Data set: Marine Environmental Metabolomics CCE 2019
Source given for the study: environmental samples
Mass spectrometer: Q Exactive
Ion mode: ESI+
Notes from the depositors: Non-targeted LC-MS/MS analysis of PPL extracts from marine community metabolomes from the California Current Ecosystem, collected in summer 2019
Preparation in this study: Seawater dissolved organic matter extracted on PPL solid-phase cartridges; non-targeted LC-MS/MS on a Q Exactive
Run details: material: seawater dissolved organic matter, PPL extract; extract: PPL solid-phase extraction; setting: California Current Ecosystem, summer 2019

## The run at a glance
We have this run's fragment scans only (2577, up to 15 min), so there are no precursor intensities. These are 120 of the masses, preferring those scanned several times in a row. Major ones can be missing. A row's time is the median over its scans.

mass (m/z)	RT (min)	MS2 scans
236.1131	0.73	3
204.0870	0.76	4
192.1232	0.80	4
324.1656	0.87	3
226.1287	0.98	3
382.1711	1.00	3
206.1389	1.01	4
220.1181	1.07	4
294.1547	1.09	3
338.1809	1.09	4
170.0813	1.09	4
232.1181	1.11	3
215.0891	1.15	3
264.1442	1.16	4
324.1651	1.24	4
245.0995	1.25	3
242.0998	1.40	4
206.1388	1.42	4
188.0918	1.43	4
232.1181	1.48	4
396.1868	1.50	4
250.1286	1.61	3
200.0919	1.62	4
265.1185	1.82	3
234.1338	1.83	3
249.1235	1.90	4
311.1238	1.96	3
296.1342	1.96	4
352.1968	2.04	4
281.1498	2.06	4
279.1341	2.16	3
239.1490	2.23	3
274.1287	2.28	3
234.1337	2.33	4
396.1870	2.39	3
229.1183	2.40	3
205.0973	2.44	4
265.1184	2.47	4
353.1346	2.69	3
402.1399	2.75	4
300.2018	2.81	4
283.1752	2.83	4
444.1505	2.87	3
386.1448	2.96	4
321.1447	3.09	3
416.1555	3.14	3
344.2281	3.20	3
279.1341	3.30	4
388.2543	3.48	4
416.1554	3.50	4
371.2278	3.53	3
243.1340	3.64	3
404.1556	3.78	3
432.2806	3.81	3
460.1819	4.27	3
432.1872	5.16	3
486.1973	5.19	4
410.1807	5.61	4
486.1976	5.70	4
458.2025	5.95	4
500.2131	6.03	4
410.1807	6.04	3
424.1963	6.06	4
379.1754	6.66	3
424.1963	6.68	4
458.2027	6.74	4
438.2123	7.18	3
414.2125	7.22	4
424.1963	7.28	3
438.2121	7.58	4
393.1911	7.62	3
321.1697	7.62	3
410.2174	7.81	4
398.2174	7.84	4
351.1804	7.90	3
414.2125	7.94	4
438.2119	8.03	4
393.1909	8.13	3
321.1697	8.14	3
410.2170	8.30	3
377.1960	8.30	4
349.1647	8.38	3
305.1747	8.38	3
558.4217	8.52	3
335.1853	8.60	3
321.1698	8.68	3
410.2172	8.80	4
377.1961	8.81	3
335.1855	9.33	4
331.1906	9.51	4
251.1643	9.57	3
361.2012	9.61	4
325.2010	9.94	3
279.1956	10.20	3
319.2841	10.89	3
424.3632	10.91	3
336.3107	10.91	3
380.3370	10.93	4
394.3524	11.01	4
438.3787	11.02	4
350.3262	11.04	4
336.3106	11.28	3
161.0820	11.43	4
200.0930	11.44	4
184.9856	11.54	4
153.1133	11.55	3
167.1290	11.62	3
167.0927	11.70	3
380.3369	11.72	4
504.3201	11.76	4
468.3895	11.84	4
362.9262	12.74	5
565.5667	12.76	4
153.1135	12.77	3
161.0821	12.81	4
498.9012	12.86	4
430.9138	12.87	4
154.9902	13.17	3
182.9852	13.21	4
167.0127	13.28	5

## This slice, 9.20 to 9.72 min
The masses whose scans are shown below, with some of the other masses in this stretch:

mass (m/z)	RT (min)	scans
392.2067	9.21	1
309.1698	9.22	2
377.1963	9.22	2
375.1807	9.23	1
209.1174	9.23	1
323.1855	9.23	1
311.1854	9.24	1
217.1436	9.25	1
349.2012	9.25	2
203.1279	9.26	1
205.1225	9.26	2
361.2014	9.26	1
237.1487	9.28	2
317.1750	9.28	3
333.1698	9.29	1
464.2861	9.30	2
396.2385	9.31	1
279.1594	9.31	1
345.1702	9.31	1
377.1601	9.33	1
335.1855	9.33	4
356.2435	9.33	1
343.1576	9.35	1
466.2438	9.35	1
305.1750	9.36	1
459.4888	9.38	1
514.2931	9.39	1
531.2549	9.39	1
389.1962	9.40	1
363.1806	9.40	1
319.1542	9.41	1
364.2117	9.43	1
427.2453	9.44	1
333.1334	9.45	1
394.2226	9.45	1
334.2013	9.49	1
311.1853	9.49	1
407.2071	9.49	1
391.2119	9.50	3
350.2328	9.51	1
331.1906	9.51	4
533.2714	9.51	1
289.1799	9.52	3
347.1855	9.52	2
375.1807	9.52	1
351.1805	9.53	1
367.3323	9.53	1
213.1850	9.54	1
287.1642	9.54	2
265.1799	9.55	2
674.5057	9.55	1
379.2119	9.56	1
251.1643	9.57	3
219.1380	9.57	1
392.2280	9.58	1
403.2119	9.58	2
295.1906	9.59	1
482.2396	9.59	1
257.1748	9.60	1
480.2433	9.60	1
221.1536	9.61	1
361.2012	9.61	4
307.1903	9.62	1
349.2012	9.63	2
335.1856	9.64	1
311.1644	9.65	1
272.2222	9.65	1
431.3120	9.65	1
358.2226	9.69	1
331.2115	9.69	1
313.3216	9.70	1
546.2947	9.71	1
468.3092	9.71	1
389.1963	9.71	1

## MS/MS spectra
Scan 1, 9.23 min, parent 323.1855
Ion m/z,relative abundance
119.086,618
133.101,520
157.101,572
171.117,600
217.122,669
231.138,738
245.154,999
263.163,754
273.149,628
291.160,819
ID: Ion C18H27O5+, likely [M+H]+ of C18H26O5; structure open.
Assigned peaks:
  291.160: C17H23O4+ (CH4O lost)
  273.149: C17H21O3+
  245.154: C16H21O2+ (C2H6O3 lost)
  231.138: C15H19O2+ (C3H8O3 lost)
  217.122: C14H17O2+
  171.117: C13H15+
  157.101: C12H13+
  133.101: C10H13+
  119.086: C9H11+

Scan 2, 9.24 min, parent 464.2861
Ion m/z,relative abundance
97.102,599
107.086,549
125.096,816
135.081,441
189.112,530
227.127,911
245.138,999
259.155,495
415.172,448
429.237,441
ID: Ion C22H42NO9+, likely [M+NH4]+ of C22H38O9; structure open. A better scan would help confirm this.
Assigned peaks:
  259.155: C13H23O5+
  189.112: C9H17O4+
  135.081: C9H11O+
  125.096: C8H13O+
  107.086: C8H11+
  97.102: C7H13+
Ranked candidates for C22H38O9 [M+NH4]+:
  COC(=O)CCCCCCCC(=O)OCC(O)COC(=O)CCCCCCCC(=O)O (in silico), p=0.05
  COC(=O)CCCCCCCC(=O)OC(CO)COC(=O)CCCCCCCC(=O)O (in silico), p=0.04
  COC(=O)CCCCCCCC(=O)OCC(CO)OC(=O)CCCCCCCC(=O)O (in silico), p=0.03
  not listed, p=0.88

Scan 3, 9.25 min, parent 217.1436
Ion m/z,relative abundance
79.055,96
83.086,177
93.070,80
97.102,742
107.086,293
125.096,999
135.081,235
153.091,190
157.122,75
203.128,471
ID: Likely Dimethyl azelate, COC(=O)CCCCCCCC(=O)OC (C11H20O4, [M+H]+).
Assigned peaks:
  203.128: C10H19O4+ (CH2 lost)
  157.122: C9H17O2+ (piece *CCCCCCCC(=O)OC)
  153.091: C9H13O2+
  135.081: C9H11O+
  125.096: C8H13O+ (C3H8O3 lost)
  107.086: C8H11+
  97.102: C7H13+
  93.070: C7H9+
  83.086: C6H11+
  79.055: C6H7+
Ranked candidates for C11H20O4 [M+H]+:
  Dimethyl azelate, COC(=O)CCCCCCCC(=O)OC, p=0.71
  10-Methoxy-10-oxodecanoic acid, COC(=O)CCCCCCCCC(=O)O, p=0.04
  not listed, p=0.25

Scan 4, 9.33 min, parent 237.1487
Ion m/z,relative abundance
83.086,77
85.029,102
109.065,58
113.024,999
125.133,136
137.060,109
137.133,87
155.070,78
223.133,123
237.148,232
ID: Ion formula C14H21O3+; adduct and structure open.
Assigned peaks:
  237.148: C14H21O3+ precursor
  223.133: C13H19O3+ (CH2 lost)
  155.070: C8H11O3+ (C6H10 lost)
  137.133: C10H17+
  137.060: C8H9O2+
  125.133: C9H17+
  113.024: C5H5O3+
  109.065: C7H9O+
  85.029: C4H5O2+
  83.086: C6H11+

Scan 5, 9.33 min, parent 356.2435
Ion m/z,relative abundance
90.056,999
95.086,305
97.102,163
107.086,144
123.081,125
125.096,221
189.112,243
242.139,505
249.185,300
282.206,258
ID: Ion C19H34NO5+, likely [M+H]+ of C19H33NO5; structure open. Class: Carboxylic acids and derivatives.
Assigned peaks:
  282.206: C16H28NO3+ (C3H6O2 lost)
  249.185: C16H25O2+
  242.139: C12H20NO4+
  189.112: C9H17O4+
  125.096: C8H13O+
  123.081: C8H11O+
  107.086: C8H11+
  97.102: C7H13+
  95.086: C7H11+
  90.056: C3H8NO2+

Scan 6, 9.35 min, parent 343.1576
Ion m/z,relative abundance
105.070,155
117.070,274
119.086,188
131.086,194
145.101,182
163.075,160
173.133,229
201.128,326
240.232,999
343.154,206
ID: Low-mass fragments fit 173.133 C13H17+, 145.101 C11H13+, 131.086 C10H11+, 119.086 C9H11+, 117.070 C9H9+, 105.070 C8H9+.

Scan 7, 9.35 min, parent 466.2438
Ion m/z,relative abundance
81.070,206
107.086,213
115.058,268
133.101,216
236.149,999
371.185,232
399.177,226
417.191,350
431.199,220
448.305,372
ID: Ion formula C24H36NO8+; adduct and structure open.
Assigned peaks:
  417.191: C23H29O7+
  371.185: C22H27O5+
  236.149: C10H22NO5+
  133.101: C10H13+
  107.086: C8H11+
  81.070: C6H9+

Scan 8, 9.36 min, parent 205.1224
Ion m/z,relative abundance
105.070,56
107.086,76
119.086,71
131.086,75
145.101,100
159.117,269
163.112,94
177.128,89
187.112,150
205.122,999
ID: Ion formula C13H17O2+; adduct and structure open. Possibly formed in the source.
Assigned peaks:
  205.122: C13H17O2+ precursor
  187.112: C13H15O+ (H2O lost)
  177.128: C12H17O+ (CO lost)
  163.112: C11H15O+ (C2H2O lost)
  159.117: C12H15+ (CH2O2 lost)
  145.101: C11H13+ (C2H4O2 lost)
  131.086: C10H11+ (C3H6O2 lost)
  119.086: C9H11+ (C4H6O2 lost)
  107.086: C8H11+ (C5H6O2 lost)
  105.070: C8H9+

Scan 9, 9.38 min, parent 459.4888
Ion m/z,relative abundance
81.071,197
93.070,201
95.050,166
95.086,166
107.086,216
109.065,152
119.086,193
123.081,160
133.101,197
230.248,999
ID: Ion formula probably C28H63N2O2+.

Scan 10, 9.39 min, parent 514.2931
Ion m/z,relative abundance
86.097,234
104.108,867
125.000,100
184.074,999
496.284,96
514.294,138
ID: lysophosphatidylcholine; LPC 18:5; C26H44NO7P; [M+H]+.
Assigned peaks:
  514.294: C26H45NO7P+ precursor
  496.284: C26H43NO6P+ (H2O lost)
  184.074: C5H15NO4P+
  125.000: C2H6O4P+
  104.108: C5H14NO+
  86.097: C5H12N+

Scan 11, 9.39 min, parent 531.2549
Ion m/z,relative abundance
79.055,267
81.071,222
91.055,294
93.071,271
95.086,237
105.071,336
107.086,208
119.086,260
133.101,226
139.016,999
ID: Low-mass fragments fit 133.101 C10H13+, 119.086 C9H11+, 107.086 C8H11+, 105.071 C8H9+, 95.086 C7H11+, 93.071 C7H9+, 91.055 C7H7+, 81.071 C6H9+, 79.055 C6H7+. Formula candidates: C27H40NaO9+ 0.13.

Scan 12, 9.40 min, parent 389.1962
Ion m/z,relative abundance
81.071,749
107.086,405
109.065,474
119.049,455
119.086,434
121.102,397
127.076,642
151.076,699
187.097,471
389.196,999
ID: Ion formula C22H29O6+; adduct and structure open.
Assigned peaks:
  389.196: C22H29O6+ precursor
  187.097: C9H15O4+
  151.076: C9H11O2+
  127.076: C7H11O2+
  121.102: C9H13+
  119.086: C9H11+
  119.049: C8H7O+
  109.065: C7H9O+
  107.086: C8H11+
  81.071: C6H9+

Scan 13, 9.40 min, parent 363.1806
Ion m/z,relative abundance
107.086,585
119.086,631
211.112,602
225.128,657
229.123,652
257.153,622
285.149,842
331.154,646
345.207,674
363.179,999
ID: Ion C20H27O6+, likely [M+H]+ of C20H26O6; structure open.
Assigned peaks:
  363.179: C20H27O6+ precursor
  331.154: C19H23O5+ (CH4O lost)
  285.149: C18H21O3+ (C2H6O3 lost)
  229.123: C15H17O2+
  225.128: C16H17O+
  211.112: C15H15O+
  119.086: C9H11+
  107.086: C8H11+

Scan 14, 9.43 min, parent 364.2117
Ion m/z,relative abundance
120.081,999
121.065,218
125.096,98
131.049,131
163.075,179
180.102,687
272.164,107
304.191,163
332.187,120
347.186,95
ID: Ion formula C20H30NO5+; adduct and structure open.
Assigned peaks:
  347.186: C20H27O5+ (NH3 lost)
  332.187: C19H26NO4+ (CH4O lost)
  304.191: C18H26NO3+ (C2H4O2 lost)
  180.102: C10H14NO2+
  163.075: C10H11O2+
  131.049: C9H7O+
  125.096: C8H13O+
  121.065: C8H9O+
  120.081: C8H10N+

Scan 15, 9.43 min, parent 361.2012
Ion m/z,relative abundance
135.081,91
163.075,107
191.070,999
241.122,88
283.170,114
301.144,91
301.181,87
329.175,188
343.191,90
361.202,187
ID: Ion formula C21H29O5+; adduct and structure open.
Assigned peaks:
  361.202: C21H29O5+ precursor
  343.191: C21H27O4+ (H2O lost)
  329.175: C20H25O4+ (CH4O lost)
  301.181: C19H25O3+ (C2H4O2 lost)
  301.144: C18H21O4+ (C3H8O lost)
  283.170: C19H23O2+ (C2H6O3 lost)
  241.122: C16H17O2+
  191.070: C11H11O3+
  163.075: C10H11O2+
  135.081: C9H11O+

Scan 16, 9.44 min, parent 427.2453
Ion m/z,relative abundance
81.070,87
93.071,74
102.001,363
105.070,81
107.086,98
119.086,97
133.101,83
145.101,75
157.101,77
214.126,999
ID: Possibly a dimer of the ion at 214.126. Formula candidates: C22H39N2O2S2+ 0.51. Top candidate: [M+H]+ of C22H38N2O2S2. If C22H39N2O2S2+: fragments: 214.126 C11H20NOS+, 157.101 C12H13+, 145.101 C11H13+, 133.101 C10H13+, 119.086 C9H11+, 107.086 C8H11+, 105.070 C8H9+, 102.001 C3H4NOS+, 93.071 C7H9+, 81.070 C6H9+.

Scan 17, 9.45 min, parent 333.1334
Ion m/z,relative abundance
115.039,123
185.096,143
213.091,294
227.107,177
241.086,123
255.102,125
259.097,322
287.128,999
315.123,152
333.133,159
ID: Ion C18H21O6+, likely [M+H]+ of C18H20O6; structure open.
Assigned peaks:
  333.133: C18H21O6+ precursor
  315.123: C18H19O5+ (H2O lost)
  287.128: C17H19O4+ (CH2O2 lost)
  259.097: C15H15O4+ (C3H6O2 lost)
  255.102: C16H15O3+ (C2H6O3 lost)
  241.086: C15H13O3+ (C3H8O3 lost)
  227.107: C15H15O2+
  213.091: C14H13O2+
  185.096: C13H13O+
  115.039: C5H7O3+

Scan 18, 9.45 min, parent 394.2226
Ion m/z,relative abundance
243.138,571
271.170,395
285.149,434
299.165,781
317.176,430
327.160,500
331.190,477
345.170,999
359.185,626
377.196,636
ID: Ion C21H32NO6+, likely [M+NH4]+ of C21H28O6; structure open.
Assigned peaks:
  377.196: C21H29O6+ (NH3 lost)
  359.185: C21H27O5+ (H2O + NH3 lost)
  345.170: C20H25O5+
  331.190: C20H27O4+ (CH5NO2 lost)
  327.160: C20H23O4+
  317.176: C19H25O4+ (C2H7NO2 lost)
  299.165: C19H23O3+
  285.149: C18H21O3+
  271.170: C18H23O2+
  243.138: C16H19O2+

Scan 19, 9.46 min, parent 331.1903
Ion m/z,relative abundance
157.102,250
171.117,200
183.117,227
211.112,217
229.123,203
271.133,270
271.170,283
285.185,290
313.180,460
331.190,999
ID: Ion formula C20H27O4+; adduct and structure open. Possibly formed in the source.
Assigned peaks:
  331.190: C20H27O4+ precursor
  313.180: C20H25O3+ (H2O lost)
  285.185: C19H25O2+ (CH2O2 lost)
  271.170: C18H23O2+ (C2H4O2 lost)
  271.133: C17H19O3+ (C3H8O lost)
  229.123: C15H17O2+
  211.112: C15H15O+
  183.117: C14H15+
  171.117: C13H15+
  157.102: C12H13+

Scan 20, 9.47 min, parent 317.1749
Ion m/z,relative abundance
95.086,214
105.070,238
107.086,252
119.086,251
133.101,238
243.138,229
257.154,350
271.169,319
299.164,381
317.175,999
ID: Ion formula C19H25O4+; adduct and structure open.
Assigned peaks:
  317.175: C19H25O4+ precursor
  299.164: C19H23O3+ (H2O lost)
  271.169: C18H23O2+ (CH2O2 lost)
  257.154: C17H21O2+ (C2H4O2 lost)
  243.138: C16H19O2+ (C3H6O2 lost)
  133.101: C10H13+
  119.086: C9H11+
  107.086: C8H11+
  105.070: C8H9+
  95.086: C7H11+

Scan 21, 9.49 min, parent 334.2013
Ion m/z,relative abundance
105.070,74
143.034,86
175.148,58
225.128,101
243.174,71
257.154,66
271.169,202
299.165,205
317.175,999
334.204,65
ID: Ion C19H28NO4+, likely [M+NH4]+ of C19H24O4; structure open.
Assigned peaks:
  334.204: C19H28NO4+ precursor
  317.175: C19H25O4+ (NH3 lost)
  299.165: C19H23O3+ (H2O + NH3 lost)
  271.169: C18H23O2+ (CH5NO2 lost)
  257.154: C17H21O2+ (C2H7NO2 lost)
  243.174: C17H23O+ (C2H5NO3 lost)
  225.128: C16H17O+
  175.148: C13H19+
  143.034: C6H7O4+
  105.070: C8H9+

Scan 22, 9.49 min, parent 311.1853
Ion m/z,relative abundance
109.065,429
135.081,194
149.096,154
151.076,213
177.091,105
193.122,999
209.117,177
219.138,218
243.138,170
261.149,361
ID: Ion formula C17H27O5+; adduct and structure open.
Assigned peaks:
  261.149: C16H21O3+
  243.138: C16H19O2+
  219.138: C14H19O2+ (C3H8O3 lost)
  209.117: C12H17O3+
  193.122: C12H17O2+
  177.091: C11H13O2+
  151.076: C9H11O2+
  149.096: C10H13O+
  135.081: C9H11O+
  109.065: C7H9O+

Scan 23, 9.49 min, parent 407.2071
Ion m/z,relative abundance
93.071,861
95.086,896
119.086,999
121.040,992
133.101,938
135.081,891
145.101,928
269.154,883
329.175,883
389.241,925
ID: Ion C22H31O7+, likely [M+H]+ of C22H30O7; structure open. Class: Prenol lipids.
Assigned peaks:
  329.175: C20H25O4+ (C2H6O3 lost)
  269.154: C18H21O2+
  145.101: C11H13+
  135.081: C9H11O+
  133.101: C10H13+
  119.086: C9H11+
  95.086: C7H11+
  93.071: C7H9+

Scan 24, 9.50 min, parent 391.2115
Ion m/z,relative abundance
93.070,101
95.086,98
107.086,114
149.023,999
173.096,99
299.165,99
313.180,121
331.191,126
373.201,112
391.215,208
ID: Ion formula C22H31O6+; adduct and structure open.
Assigned peaks:
  391.215: C22H31O6+ precursor
  373.201: C22H29O5+ (H2O lost)
  331.191: C20H27O4+ (C2H4O2 lost)
  313.180: C20H25O3+ (C2H6O3 lost)
  299.165: C19H23O3+ (C3H8O3 lost)
  173.096: C12H13O+
  149.023: C8H5O3+
  107.086: C8H11+
  95.086: C7H11+
  93.070: C7H9+

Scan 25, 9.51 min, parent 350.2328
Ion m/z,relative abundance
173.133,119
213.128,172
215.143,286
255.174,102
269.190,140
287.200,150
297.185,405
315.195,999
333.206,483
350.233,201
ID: Ion C20H32NO4+, likely [M+NH4]+ of C20H28O4; structure open.
Assigned peaks:
  350.233: C20H32NO4+ precursor
  333.206: C20H29O4+ (NH3 lost)
  315.195: C20H27O3+ (H2O + NH3 lost)
  297.185: C20H25O2+ (2 H2O + NH3 lost)
  287.200: C19H27O2+ (CH5NO2 lost)
  269.190: C19H25O+
  255.174: C18H23O+
  215.143: C15H19O+
  173.133: C13H17+

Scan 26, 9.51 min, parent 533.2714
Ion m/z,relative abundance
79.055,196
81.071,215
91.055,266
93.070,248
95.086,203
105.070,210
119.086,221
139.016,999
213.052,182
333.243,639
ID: Low-mass fragments fit 119.086 C9H11+, 105.070 C8H9+, 95.086 C7H11+, 93.070 C7H9+, 91.055 C7H7+, 81.071 C6H9+, 79.055 C6H7+. Formula candidates: C22H46O12P+ 0.10; C27H42NaO9+ 0.08.

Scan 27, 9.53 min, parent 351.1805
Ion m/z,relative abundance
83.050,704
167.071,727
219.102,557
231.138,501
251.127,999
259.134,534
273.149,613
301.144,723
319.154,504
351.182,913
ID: Ion formula C19H27O6+; adduct and structure open.
Assigned peaks:
  351.182: C19H27O6+ precursor
  319.154: C18H23O5+ (CH4O lost)
  301.144: C18H21O4+
  273.149: C17H21O3+ (C2H6O3 lost)
  259.134: C16H19O3+ (C3H8O3 lost)
  231.138: C15H19O2+
  219.102: C13H15O3+
  167.071: C9H11O3+
  83.050: C5H7O+

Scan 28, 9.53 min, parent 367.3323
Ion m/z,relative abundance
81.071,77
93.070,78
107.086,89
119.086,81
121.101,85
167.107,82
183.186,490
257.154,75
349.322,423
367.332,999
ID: Ion formula probably C22H43N2O2+.
Assigned peaks:
  367.332: C22H43N2O2+ precursor
  349.322: C22H41N2O+ (H2O lost)
  183.186: C11H23N2+
  167.107: C10H15O2+
  121.101: C9H13+
  119.086: C9H11+
  107.086: C8H11+
  93.070: C7H9+
  81.071: C6H9+

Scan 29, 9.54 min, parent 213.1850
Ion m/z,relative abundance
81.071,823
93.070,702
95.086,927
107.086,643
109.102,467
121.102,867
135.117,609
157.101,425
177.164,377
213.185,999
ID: Ion C13H25O2+, likely [M+H]+ of C13H24O2; structure open.
Assigned peaks:
  213.185: C13H25O2+ precursor
  177.164: C13H21+ (2 H2O lost)
  135.117: C10H15+
  109.102: C8H13+
  107.086: C8H11+
  95.086: C7H11+
  93.070: C7H9+
  81.071: C6H9+

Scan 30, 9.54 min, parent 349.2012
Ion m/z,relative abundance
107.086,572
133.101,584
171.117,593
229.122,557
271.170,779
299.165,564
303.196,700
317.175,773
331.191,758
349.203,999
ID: Ion formula C20H29O5+; adduct and structure open.
Assigned peaks:
  349.203: C20H29O5+ precursor
  331.191: C20H27O4+ (H2O lost)
  317.175: C19H25O4+ (CH4O lost)
  303.196: C19H27O3+ (CH2O2 lost)
  299.165: C19H23O3+
  271.170: C18H23O2+ (C2H6O3 lost)
  229.122: C15H17O2+
  171.117: C13H15+
  133.101: C10H13+
  107.086: C8H11+

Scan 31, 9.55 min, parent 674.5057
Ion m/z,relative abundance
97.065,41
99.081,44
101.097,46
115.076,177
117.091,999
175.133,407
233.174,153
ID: [M+NH4]+ of C33H68O12; best candidate, uncertain: PPG (11), CC(O)COC(C)COC(C)COC(C)COC(C)COC(C)COC(C)COC(C)COC(C)COC(C)COC(C)CO. Class: Organooxygen compounds.
Assigned peaks:
  175.133: C9H19O3+
  117.091: C6H13O2+
  115.076: C6H11O2+
  101.097: C6H13O+
  99.081: C6H11O+
  97.065: C6H9O+
Ranked candidates for C33H68O12 [M+NH4]+:
  PPG (11), CC(O)COC(C)COC(C)COC(C)COC(C)COC(C)COC(C)COC(C)COC(C)COC(C)COC(C)CO, p=0.68
  not listed, p=0.32

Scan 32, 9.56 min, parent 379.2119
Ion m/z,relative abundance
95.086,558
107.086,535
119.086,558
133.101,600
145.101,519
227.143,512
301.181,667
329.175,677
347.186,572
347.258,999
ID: Ion C21H31O6+, likely [M+H]+ of C21H30O6; structure open.
Assigned peaks:
  347.186: C20H27O5+ (CH4O lost)
  329.175: C20H25O4+
  301.181: C19H25O3+ (C2H6O3 lost)
  227.143: C16H19O+
  145.101: C11H13+
  133.101: C10H13+
  119.086: C9H11+
  107.086: C8H11+
  95.086: C7H11+

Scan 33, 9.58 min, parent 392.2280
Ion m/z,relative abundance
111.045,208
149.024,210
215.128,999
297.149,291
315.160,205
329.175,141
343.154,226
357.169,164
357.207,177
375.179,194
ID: Ion C18H34NO8+, likely [M+NH4]+ of C18H30O8; structure open.
Assigned peaks:
  215.128: C11H19O4+
  149.024: C8H5O3+
  111.045: C6H7O2+

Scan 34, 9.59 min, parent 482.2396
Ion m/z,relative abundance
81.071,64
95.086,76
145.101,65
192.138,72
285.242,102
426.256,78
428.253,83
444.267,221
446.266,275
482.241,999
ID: Ion formula probably C24H36NO9+. A better scan would help confirm this.
Assigned peaks:
  482.241: C24H36NO9+ precursor
  192.138: C12H18NO+
  145.101: C11H13+
  95.086: C7H11+
  81.071: C6H9+

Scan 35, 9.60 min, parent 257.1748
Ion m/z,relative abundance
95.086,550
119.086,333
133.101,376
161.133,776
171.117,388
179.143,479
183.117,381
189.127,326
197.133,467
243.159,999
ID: Tentatively the lipid FA 13:2;O2 methyl ester (C14H24O4, [M+H]+).
Assigned peaks:
  243.159: C13H23O4+ (CH2 lost)
  189.127: C13H17O+
  179.143: C12H19O+ (C2H6O3 lost)
  171.117: C13H15+
  161.133: C12H17+
  133.101: C10H13+
  119.086: C9H11+
  95.086: C7H11+

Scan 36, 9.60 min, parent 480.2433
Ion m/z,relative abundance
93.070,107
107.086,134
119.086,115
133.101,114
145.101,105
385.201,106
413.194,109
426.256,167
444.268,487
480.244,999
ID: Mass differences fit HCl to 444.268. Low-mass fragments fit 145.101 C11H13+, 133.101 C10H13+, 119.086 C9H11+, 107.086 C8H11+, 93.070 C7H9+.

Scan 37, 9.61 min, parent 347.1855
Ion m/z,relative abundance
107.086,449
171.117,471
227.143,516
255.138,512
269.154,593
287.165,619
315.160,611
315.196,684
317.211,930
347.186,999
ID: Ion formula C20H27O5+; adduct and structure open.
Assigned peaks:
  347.186: C20H27O5+ precursor
  315.160: C19H23O4+ (CH4O lost)
  287.165: C18H23O3+ (C2H4O2 lost)
  269.154: C18H21O2+ (C2H6O3 lost)
  255.138: C17H19O2+ (C3H8O3 lost)
  227.143: C16H19O+
  171.117: C13H15+
  107.086: C8H11+

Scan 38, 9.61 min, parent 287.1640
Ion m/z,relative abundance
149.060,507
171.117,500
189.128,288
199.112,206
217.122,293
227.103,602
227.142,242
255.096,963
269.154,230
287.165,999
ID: Ion formula C18H23O3+; adduct and structure open.
Assigned peaks:
  287.165: C18H23O3+ precursor
  269.154: C18H21O2+ (H2O lost)
  217.122: C14H17O2+ (C4H6O lost)
  199.112: C14H15O+ (C4H8O2 lost)
  189.128: C13H17O+ (C5H6O2 lost)
  171.117: C13H15+
  149.060: C9H9O2+

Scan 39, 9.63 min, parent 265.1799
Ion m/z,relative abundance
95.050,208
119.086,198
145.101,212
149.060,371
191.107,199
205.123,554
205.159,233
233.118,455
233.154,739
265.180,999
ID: Ion C16H25O3+, likely [M+H]+ of C16H24O3; structure open.
Assigned peaks:
  265.180: C16H25O3+ precursor
  233.154: C15H21O2+ (CH4O lost)
  205.159: C14H21O+ (C2H4O2 lost)
  205.123: C13H17O2+ (C3H8O lost)
  191.107: C12H15O2+ (C4H10O lost)
  149.060: C9H9O2+
  145.101: C11H13+
  119.086: C9H11+
  95.050: C6H7O+

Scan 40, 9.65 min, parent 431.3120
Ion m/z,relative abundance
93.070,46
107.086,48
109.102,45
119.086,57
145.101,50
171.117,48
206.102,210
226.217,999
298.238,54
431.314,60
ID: Ion C22H43N2O6+, likely [M+H]+ of C22H42N2O6; structure open.
Assigned peaks:
  431.314: C22H43N2O6+ precursor
  298.238: C17H32NO3+
  226.217: C14H28NO+
  206.102: C8H16NO5+
  171.117: C13H15+
  145.101: C11H13+
  119.086: C9H11+
  109.102: C8H13+
  107.086: C8H11+
  93.070: C7H9+
Ranked candidates for C22H42N2O6 [M+H]+:
  CCCCCCCCCCCC(=O)NCCN(CCOCCC(=O)O)CCC(=O)O, p=0.23
  not listed, p=0.77

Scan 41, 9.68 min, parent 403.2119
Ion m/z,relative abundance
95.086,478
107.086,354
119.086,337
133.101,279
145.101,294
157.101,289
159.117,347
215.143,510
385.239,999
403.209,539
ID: Low-mass fragments fit 159.117 C12H15+, 157.101 C12H13+, 145.101 C11H13+, 133.101 C10H13+, 119.086 C9H11+, 107.086 C8H11+, 95.086 C7H11+.

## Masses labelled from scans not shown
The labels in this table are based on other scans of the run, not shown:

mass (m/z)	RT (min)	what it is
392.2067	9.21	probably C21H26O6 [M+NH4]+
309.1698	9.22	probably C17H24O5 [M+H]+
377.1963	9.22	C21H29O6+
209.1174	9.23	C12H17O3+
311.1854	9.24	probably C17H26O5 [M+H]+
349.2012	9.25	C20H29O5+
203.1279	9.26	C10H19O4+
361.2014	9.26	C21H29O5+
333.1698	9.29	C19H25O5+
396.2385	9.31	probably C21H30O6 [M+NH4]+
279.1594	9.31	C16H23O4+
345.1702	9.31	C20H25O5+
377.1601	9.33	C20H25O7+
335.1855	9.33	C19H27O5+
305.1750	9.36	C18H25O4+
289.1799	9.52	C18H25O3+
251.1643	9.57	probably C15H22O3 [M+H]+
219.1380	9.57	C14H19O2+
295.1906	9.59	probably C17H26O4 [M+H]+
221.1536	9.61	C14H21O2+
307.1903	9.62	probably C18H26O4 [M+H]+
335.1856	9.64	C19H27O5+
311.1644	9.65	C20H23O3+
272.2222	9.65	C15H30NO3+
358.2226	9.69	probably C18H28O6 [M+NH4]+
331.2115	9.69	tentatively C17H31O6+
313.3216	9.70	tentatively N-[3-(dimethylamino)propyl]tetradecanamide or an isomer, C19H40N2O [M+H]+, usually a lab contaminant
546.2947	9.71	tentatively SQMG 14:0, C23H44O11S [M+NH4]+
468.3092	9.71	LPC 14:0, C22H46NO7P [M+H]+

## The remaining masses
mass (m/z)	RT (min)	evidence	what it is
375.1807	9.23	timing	probably [M+H]+ of the molecule that gives 392.2067 (C21H26O6)
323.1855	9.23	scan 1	probably C18H26O5 [M+H]+
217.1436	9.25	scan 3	likely Dimethyl azelate, C11H20O4 [M+H]+
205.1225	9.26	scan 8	C13H17O2+
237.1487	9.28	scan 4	C14H21O3+
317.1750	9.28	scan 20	C19H25O4+
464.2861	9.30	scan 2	probably C22H38O9 [M+NH4]+
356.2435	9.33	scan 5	probably C19H33NO5 [M+H]+
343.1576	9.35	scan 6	unlabelled
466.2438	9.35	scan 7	C24H36NO8+
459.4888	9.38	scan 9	tentatively C28H63N2O2+
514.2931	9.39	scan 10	LPC 18:5, C26H44NO7P [M+H]+
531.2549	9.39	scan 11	unlabelled
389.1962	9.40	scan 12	C22H29O6+
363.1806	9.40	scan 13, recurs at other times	probably C20H26O6 [M+H]+ (perhaps background, or a peak's tail)
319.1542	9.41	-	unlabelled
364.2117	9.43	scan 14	C20H30NO5+
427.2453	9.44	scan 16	unlabelled
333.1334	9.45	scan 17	probably C18H20O6 [M+H]+
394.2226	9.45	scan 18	probably C21H28O6 [M+NH4]+
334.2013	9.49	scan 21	probably C19H24O4 [M+NH4]+
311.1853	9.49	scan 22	C17H27O5+
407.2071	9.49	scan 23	probably C22H30O7 [M+H]+
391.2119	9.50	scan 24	C22H31O6+
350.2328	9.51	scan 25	probably C20H28O4 [M+NH4]+
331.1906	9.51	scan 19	C20H27O4+
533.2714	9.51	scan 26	unlabelled
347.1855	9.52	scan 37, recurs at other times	C20H27O5+ (perhaps background, or a peak's tail)
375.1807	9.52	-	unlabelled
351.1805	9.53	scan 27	C19H27O6+
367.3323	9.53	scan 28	tentatively C22H43N2O2+
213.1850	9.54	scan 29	probably C13H24O2 [M+H]+
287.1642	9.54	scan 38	C18H23O3+
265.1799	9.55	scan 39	probably C16H24O3 [M+H]+
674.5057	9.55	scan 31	tentatively PPG (11), C33H68O12 [M+NH4]+, usually a lab contaminant
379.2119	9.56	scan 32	probably C21H30O6 [M+H]+
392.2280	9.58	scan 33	probably C18H30O8 [M+NH4]+
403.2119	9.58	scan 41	unlabelled
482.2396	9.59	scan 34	tentatively C24H36NO9+
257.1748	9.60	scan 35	tentatively FA 13:2;O2 methyl ester, C14H24O4 [M+H]+
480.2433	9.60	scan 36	unlabelled
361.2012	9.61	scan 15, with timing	probably [M+H-H2O]+ of the molecule that gives 379.2119 (C21H30O6)
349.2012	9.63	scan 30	C20H29O5+
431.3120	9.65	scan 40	probably C22H42N2O6 [M+H]+
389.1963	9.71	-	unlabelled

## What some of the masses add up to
- At 9.21 min, 2 masses probably come from one molecule, C21H26O6: 392.2067 [M+NH4]+ and 375.1807 [M+H]+.
- At 9.56 min, 2 masses probably come from one molecule, C21H30O6: 379.2119 [M+H]+ and 361.2012 [M+H-H2O]+.